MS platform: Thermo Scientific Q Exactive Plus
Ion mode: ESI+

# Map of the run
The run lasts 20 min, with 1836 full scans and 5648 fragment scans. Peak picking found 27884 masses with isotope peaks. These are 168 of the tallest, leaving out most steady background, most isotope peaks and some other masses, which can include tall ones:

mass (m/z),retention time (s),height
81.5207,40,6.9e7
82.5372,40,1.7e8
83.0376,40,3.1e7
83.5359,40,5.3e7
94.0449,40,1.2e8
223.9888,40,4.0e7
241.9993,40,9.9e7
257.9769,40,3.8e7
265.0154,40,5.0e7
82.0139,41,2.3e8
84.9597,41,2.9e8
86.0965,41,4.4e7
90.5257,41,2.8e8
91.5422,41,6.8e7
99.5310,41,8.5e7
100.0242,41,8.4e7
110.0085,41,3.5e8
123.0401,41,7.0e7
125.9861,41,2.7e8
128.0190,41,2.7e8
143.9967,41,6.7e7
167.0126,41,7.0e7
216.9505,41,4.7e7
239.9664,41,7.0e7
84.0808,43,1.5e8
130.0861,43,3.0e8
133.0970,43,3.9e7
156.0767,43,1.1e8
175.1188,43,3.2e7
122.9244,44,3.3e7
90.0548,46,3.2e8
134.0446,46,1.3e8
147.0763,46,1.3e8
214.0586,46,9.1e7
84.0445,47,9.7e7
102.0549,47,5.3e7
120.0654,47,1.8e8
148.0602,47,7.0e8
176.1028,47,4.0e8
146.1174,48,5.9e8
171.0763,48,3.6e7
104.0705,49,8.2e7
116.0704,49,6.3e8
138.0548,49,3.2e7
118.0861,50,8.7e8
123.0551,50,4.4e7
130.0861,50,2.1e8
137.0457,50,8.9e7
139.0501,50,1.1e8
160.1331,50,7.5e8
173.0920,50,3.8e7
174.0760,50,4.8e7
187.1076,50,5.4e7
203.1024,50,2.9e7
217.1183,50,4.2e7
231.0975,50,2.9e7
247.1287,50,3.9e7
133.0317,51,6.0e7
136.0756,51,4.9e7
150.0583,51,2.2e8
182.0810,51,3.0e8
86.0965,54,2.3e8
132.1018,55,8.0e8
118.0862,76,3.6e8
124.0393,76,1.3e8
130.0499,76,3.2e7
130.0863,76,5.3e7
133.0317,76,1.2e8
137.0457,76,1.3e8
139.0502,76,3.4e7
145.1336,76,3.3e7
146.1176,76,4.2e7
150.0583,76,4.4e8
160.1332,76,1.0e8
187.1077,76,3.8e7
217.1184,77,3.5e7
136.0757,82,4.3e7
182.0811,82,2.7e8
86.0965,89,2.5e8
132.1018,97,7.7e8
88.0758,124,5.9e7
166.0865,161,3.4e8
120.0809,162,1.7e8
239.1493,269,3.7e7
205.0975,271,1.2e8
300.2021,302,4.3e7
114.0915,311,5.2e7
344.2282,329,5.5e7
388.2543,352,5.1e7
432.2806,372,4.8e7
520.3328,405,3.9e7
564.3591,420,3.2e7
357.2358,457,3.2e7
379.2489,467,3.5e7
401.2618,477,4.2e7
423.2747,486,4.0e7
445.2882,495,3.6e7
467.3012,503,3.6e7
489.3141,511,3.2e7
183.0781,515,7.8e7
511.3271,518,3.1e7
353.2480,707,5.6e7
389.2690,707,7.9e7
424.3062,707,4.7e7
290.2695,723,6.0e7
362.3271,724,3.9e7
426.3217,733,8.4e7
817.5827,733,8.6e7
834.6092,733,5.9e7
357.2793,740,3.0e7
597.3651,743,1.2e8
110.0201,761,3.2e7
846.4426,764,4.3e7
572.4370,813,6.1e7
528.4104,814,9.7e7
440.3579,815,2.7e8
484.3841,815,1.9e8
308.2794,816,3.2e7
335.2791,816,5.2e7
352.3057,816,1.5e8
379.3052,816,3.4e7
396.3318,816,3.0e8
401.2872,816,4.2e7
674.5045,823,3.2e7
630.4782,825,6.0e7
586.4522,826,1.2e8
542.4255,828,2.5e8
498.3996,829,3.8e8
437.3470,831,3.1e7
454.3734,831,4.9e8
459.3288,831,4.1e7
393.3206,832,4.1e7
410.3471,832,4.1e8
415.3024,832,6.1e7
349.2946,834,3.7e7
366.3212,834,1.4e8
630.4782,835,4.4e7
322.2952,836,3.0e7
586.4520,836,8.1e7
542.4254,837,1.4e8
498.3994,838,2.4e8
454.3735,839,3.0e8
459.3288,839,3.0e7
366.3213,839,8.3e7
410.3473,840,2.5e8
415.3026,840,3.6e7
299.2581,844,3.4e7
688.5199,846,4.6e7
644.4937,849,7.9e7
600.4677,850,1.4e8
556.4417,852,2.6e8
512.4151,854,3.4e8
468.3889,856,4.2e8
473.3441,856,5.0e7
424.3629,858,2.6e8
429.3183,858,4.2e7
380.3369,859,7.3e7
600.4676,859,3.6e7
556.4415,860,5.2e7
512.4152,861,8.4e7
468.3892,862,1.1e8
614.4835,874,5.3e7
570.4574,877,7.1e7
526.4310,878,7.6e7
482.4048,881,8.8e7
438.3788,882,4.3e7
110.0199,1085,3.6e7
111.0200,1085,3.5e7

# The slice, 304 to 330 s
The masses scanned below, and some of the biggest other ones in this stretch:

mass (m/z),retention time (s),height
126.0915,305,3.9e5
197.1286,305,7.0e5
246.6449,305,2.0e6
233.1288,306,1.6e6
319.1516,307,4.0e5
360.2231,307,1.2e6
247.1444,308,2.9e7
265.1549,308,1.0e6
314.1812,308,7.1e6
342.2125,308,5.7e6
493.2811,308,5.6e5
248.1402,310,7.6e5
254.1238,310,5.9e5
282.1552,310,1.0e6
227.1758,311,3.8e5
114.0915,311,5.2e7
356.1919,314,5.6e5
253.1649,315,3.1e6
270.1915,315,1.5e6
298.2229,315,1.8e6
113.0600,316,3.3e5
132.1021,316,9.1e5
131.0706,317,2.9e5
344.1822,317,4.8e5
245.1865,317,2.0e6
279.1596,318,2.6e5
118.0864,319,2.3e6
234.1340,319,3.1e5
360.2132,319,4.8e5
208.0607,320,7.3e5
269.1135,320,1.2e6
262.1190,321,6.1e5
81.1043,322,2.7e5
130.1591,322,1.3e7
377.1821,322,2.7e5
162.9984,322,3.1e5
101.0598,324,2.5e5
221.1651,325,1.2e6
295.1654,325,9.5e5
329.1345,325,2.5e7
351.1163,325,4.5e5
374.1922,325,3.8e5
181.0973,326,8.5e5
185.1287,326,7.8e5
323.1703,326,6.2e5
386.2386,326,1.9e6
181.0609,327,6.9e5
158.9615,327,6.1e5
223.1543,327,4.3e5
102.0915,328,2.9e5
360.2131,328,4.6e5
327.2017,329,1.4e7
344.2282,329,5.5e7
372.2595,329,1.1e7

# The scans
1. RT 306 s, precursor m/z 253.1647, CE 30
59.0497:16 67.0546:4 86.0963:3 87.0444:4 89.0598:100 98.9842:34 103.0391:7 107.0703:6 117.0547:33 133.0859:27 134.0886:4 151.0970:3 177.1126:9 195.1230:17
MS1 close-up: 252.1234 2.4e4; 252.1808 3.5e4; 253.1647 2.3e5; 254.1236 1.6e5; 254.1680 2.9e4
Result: C11H25O6+; most likely C11H24O6 as [M+H]+. No structure assigned. (p = 0.99)

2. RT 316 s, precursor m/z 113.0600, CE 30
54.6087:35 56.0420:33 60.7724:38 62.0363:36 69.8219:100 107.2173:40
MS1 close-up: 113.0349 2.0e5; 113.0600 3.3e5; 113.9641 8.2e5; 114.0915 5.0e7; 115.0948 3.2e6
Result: Ion formula probably C6H9O2+. May be an in-source fragment. Much of the strong signal is not assigned to this ion. The spectrum may be mixed.

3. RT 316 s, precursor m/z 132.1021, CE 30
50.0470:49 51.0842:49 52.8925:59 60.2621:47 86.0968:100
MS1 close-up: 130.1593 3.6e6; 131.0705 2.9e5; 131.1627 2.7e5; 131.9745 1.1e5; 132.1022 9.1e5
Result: Mass differences fit CH2O2 to 86.0968. C6H14NO2+; most likely C6H13NO2 as [M+H]+. No structure assigned. Much of the strong signal is not assigned to this ion.

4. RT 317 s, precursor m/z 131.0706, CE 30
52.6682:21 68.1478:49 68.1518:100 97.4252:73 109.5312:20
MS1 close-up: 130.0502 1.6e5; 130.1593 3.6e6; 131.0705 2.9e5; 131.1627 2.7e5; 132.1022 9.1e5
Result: Ion formula probably C6H11O3+. A better scan would help confirm this. Much of the strong signal is not assigned to this ion. The spectrum may be mixed.

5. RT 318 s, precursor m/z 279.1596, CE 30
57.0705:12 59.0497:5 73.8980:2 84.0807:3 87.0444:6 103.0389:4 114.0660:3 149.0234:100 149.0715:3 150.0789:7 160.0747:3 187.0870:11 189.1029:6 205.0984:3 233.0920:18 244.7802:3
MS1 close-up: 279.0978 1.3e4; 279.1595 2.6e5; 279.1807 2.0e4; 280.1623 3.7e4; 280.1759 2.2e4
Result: [M+H]+ of C16H22O4; a weak lead is Dibutyl phthalate, CCCCOC(=O)c1ccccc1C(=O)OCCCC or something close to it. (p = 0.55).
Ranked candidates for C16H22O4 [M+H]+: Dibutyl phthalate, CCCCOC(=O)c1ccccc1C(=O)OCCCC (0.33); Diisobutyl phthalate, CC(C)COC(=O)c1ccccc1C(=O)OCC(C)C (0.11); Octyl hydrogen phthalate, CCCCCCCCOC(=O)c1ccccc1C(=O)O (0.08); 2-Methyl butyl propyl phthalate, CCCOC(=O)c1ccccc1C(=O)OCC(C)CC (0.05); not listed (0.43)

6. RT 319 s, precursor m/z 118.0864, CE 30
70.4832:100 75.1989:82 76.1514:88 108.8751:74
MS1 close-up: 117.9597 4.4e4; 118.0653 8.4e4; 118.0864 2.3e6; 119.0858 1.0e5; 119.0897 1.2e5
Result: Ion formula probably C5H12NO2+. A better scan would help confirm this. Much of the strong signal is not assigned to this ion.

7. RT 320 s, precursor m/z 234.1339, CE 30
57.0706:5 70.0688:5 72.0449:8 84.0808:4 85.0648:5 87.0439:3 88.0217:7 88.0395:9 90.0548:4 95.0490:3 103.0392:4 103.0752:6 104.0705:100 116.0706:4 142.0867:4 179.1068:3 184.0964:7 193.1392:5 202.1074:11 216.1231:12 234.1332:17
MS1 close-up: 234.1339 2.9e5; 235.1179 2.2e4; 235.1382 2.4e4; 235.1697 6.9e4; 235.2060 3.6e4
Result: Mass differences fit H2O to 216.1231, CH4O to 202.1074. Assigned product ions: 216.1231 C10H18NO4+, 202.1074 C9H16NO4+, 104.0705 C4H10NO2+. Tentatively Methyl pantothenate, COC(=O)CCNC(=O)C(O)C(C)(C)CO (C10H19NO5, [M+H]+). (p = 0.62).
Ranked candidates for C10H19NO5 [M+H]+: Methyl pantothenate, COC(=O)CCNC(=O)C(O)C(C)(C)CO (0.62); not listed (0.38)

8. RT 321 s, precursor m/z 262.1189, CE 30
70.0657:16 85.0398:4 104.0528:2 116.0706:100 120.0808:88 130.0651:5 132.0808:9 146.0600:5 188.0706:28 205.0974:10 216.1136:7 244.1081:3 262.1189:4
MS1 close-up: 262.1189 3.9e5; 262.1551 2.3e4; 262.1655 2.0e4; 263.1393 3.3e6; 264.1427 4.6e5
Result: Likely Glycyl-tryptophan, NCC(=O)NC(Cc1c[nH]c2ccccc12)C(=O)O or a close isomer (C13H15N3O3, [M+H]+). (p = 0.71)

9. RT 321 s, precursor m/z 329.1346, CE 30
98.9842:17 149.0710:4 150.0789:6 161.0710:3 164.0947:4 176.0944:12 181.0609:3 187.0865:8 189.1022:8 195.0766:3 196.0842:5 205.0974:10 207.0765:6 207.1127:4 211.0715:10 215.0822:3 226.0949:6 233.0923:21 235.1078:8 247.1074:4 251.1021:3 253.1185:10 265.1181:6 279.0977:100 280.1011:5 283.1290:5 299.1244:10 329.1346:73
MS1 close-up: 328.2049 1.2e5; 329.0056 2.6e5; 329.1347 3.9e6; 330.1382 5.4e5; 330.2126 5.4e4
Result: C14H21N2O7+; most likely C14H20N2O7 as [M+H]+. No structure assigned. (p = 0.95).
Ranked candidates for C14H20N2O7 [M+H]+: CC=C(NC1=C(OC)C(=NCC(=O)O)CC(O)(CO)C1)C(=O)O (0.21); COC1=C(NC(C(=O)O)C(C)O)C=C(CO)CC1=NCC(=O)O (in silico) (0.07); not listed (0.72)

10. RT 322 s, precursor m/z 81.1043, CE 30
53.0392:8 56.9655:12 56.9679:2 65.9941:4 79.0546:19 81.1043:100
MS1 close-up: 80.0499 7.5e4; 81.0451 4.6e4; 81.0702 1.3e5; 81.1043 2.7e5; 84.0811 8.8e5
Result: No confident match or formula.

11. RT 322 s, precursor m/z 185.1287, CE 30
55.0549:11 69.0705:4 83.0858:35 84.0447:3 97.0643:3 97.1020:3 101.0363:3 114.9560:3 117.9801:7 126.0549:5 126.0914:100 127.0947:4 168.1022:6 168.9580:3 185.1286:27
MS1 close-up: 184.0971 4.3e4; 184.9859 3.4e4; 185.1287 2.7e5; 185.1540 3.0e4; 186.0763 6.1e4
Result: Composition C9H17N2O2+; not identified further. (p = 0.94)

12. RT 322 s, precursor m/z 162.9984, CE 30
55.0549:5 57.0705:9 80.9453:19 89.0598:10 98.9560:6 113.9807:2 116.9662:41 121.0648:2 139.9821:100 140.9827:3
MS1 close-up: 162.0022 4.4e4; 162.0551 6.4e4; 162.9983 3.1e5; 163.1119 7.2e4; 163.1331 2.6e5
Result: Reads as inorganic or metal-containing ion. (p = 0.80) The spectrum may be mixed.

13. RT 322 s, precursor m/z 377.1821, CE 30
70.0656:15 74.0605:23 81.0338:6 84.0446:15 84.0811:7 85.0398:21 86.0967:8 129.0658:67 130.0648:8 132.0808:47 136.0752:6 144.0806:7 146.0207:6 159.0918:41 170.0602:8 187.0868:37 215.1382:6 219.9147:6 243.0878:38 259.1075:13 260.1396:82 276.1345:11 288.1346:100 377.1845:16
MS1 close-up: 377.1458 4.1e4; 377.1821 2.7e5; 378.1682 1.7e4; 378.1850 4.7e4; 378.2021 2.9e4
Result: Fragments: 288.1346 C15H18N3O3+, 260.1396 C14H18N3O2+. [M+H]+ of C18H24N4O5; a weak lead is CC(NC(=O)C(Cc1c[nH]c2ccccc12)NC(=O)C(N)C(C)O)C(=O)O or something close to it. (p = 0.54)

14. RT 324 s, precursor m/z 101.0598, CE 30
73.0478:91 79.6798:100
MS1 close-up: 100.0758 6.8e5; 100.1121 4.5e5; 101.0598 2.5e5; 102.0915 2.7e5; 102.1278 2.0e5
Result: Ion formula probably C5H9O2+. A better scan would help confirm this. Much of the strong signal is not assigned to this ion.

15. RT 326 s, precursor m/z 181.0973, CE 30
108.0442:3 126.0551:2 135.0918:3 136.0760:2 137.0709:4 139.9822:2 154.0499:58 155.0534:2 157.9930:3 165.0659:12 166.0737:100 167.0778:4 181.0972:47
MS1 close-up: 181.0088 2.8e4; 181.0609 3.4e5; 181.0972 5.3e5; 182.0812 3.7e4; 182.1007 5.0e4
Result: Composition C9H13N2O2+; not identified further. (p = 0.99)

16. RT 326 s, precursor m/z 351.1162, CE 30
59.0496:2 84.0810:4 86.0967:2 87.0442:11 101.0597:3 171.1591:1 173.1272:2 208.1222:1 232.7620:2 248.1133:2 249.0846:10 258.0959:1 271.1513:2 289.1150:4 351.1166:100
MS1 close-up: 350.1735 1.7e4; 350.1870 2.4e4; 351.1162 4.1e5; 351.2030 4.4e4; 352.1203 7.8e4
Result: Elutes with scan 9, and together they fit one molecule, C14H20N2O7, as [M+H]+ there and [M+Na]+ here. So this ion is probably C14H20N2NaO7+.

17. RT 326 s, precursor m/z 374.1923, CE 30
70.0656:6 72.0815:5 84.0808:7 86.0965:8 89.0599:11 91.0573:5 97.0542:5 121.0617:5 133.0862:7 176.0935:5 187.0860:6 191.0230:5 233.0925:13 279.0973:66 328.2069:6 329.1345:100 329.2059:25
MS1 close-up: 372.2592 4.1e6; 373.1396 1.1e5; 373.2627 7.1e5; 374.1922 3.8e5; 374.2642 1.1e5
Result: Mass differences fit C2H7N to 329.1345. Low-mass fragments fit 133.0862 C6H13O3+, 89.0599 C4H9O2+, 86.0965 C5H12N+, 84.0808 C5H10N+, 70.0656 C4H8N+.

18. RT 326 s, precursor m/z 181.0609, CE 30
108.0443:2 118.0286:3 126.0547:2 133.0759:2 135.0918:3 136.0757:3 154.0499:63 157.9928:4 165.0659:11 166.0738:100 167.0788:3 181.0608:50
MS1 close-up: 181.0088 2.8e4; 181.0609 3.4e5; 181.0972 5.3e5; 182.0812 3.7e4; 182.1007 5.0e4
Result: Mass differences fit HCN to 154.0499. Low-mass fragments fit 154.0499 C7H8NO3+. The spectrum may be mixed.

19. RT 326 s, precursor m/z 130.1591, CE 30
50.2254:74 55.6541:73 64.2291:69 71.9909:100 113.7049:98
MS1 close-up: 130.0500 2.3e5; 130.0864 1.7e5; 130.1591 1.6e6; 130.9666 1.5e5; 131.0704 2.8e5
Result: Ion formula probably C8H20N+. A better scan would help confirm this. Much of the strong signal is not assigned to this ion.

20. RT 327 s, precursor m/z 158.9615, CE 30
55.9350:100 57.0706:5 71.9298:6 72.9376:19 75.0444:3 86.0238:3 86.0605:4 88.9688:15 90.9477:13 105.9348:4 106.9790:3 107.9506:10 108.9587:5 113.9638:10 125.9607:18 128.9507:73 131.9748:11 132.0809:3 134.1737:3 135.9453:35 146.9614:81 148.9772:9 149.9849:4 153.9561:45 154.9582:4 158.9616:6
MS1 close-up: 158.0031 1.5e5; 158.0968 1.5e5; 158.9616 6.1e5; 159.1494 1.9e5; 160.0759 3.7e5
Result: Reads as salt cluster ion. (p = 0.80)

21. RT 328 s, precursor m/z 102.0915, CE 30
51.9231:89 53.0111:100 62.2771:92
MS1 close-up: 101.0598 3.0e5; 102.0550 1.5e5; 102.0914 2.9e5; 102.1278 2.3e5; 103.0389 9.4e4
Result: Ion formula probably C5H12NO+. May be an in-source fragment. Much of the strong signal is not assigned to this ion. The spectrum may be mixed.

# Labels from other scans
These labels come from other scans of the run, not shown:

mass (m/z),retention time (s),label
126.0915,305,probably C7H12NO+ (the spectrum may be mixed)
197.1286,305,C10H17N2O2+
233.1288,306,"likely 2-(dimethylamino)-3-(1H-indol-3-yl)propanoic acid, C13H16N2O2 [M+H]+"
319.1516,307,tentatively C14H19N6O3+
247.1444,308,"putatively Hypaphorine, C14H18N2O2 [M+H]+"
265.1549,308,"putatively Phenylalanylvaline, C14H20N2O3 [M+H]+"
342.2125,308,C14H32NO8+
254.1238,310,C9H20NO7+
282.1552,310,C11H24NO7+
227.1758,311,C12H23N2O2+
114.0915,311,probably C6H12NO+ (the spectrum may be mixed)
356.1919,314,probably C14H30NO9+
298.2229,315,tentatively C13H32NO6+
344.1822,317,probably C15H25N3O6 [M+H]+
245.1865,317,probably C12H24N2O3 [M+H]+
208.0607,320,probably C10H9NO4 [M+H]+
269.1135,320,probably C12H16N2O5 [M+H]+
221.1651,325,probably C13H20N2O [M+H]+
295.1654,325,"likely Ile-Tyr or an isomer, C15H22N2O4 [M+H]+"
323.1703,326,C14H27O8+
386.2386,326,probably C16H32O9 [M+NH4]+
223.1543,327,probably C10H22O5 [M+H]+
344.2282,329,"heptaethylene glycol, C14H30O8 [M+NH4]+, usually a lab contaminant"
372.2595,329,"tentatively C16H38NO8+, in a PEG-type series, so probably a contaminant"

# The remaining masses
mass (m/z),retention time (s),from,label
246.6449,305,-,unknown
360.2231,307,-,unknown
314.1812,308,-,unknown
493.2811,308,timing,probably [2M+H]+ of the molecule that gives 247.1444 (putatively Hypaphorine)
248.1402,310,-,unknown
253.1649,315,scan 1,probably C11H24O6 [M+H]+
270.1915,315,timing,probably [M+NH4]+ of the molecule that gives 253.1649 (C11H24O6)
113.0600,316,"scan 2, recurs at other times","tentatively C6H9O2+ (the spectrum may be mixed) (perhaps background, or a peak's tail)"
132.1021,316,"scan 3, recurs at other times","probably C6H13NO2 [M+H]+ (the spectrum may be mixed) (perhaps background, or a peak's tail)"
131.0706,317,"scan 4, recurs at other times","tentatively C6H11O3+ (the spectrum may be mixed) (perhaps background, or a peak's tail)"
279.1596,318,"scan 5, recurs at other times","tentatively Dibutyl phthalate or an isomer, C16H22O4 [M+H]+, usually a lab contaminant (perhaps background, or a peak's tail)"
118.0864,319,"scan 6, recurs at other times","tentatively C5H12NO2+ (the spectrum may be mixed) (perhaps background, or a peak's tail)"
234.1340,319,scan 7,"tentatively Methyl pantothenate, C10H19NO5 [M+H]+"
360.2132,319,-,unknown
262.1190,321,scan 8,"likely Glycyl-tryptophan or an isomer, C13H15N3O3 [M+H]+"
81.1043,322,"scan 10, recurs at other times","unknown (perhaps background, or a peak's tail)"
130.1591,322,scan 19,tentatively C8H20N+ (the spectrum may be mixed)
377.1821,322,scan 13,"tentatively CC(NC(=O)C(Cc1c[nH]c2ccccc12)NC(=O)C(N)C(C)O)C(=O)O or an isomer, C18H24N4O5 [M+H]+"
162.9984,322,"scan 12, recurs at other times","probably an inorganic or metal-containing ion (perhaps background, or a peak's tail)"
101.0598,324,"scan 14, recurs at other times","tentatively C5H9O2+ (the spectrum may be mixed) (perhaps background, or a peak's tail)"
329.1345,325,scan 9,probably C14H20N2O7 [M+H]+
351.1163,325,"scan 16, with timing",probably [M+Na]+ of the molecule that gives 329.1345 (C14H20N2O7)
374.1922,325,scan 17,unknown
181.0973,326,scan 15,C9H13N2O2+
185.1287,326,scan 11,C9H17N2O2+
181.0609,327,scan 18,unknown
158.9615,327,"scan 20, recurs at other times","probably a salt cluster ion (perhaps background, or a peak's tail)"
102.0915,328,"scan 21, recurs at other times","tentatively C5H12NO+ (the spectrum may be mixed) (perhaps background, or a peak's tail)"
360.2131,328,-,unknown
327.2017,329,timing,"probably [M+H]+ of the molecule that gives 344.2282 (heptaethylene glycol), usually a lab contaminant"

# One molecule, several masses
- At 308 s, 2 masses probably come from one molecule, putatively Hypaphorine (C14H18N2O2): 247.1444 [M+H]+ and 493.2811 [2M+H]+.
- At 315 s, 2 masses probably come from one molecule, C11H24O6: 253.1649 [M+H]+ and 270.1915 [M+NH4]+.
- At 325 s, 2 masses probably come from one molecule, C14H20N2O7: 329.1345 [M+H]+ and 351.1163 [M+Na]+.
- At 329 s, 2 masses probably come from one molecule, heptaethylene glycol (C14H30O8), usually a lab contaminant: 344.2282 [M+NH4]+ and 327.2017 [M+H]+.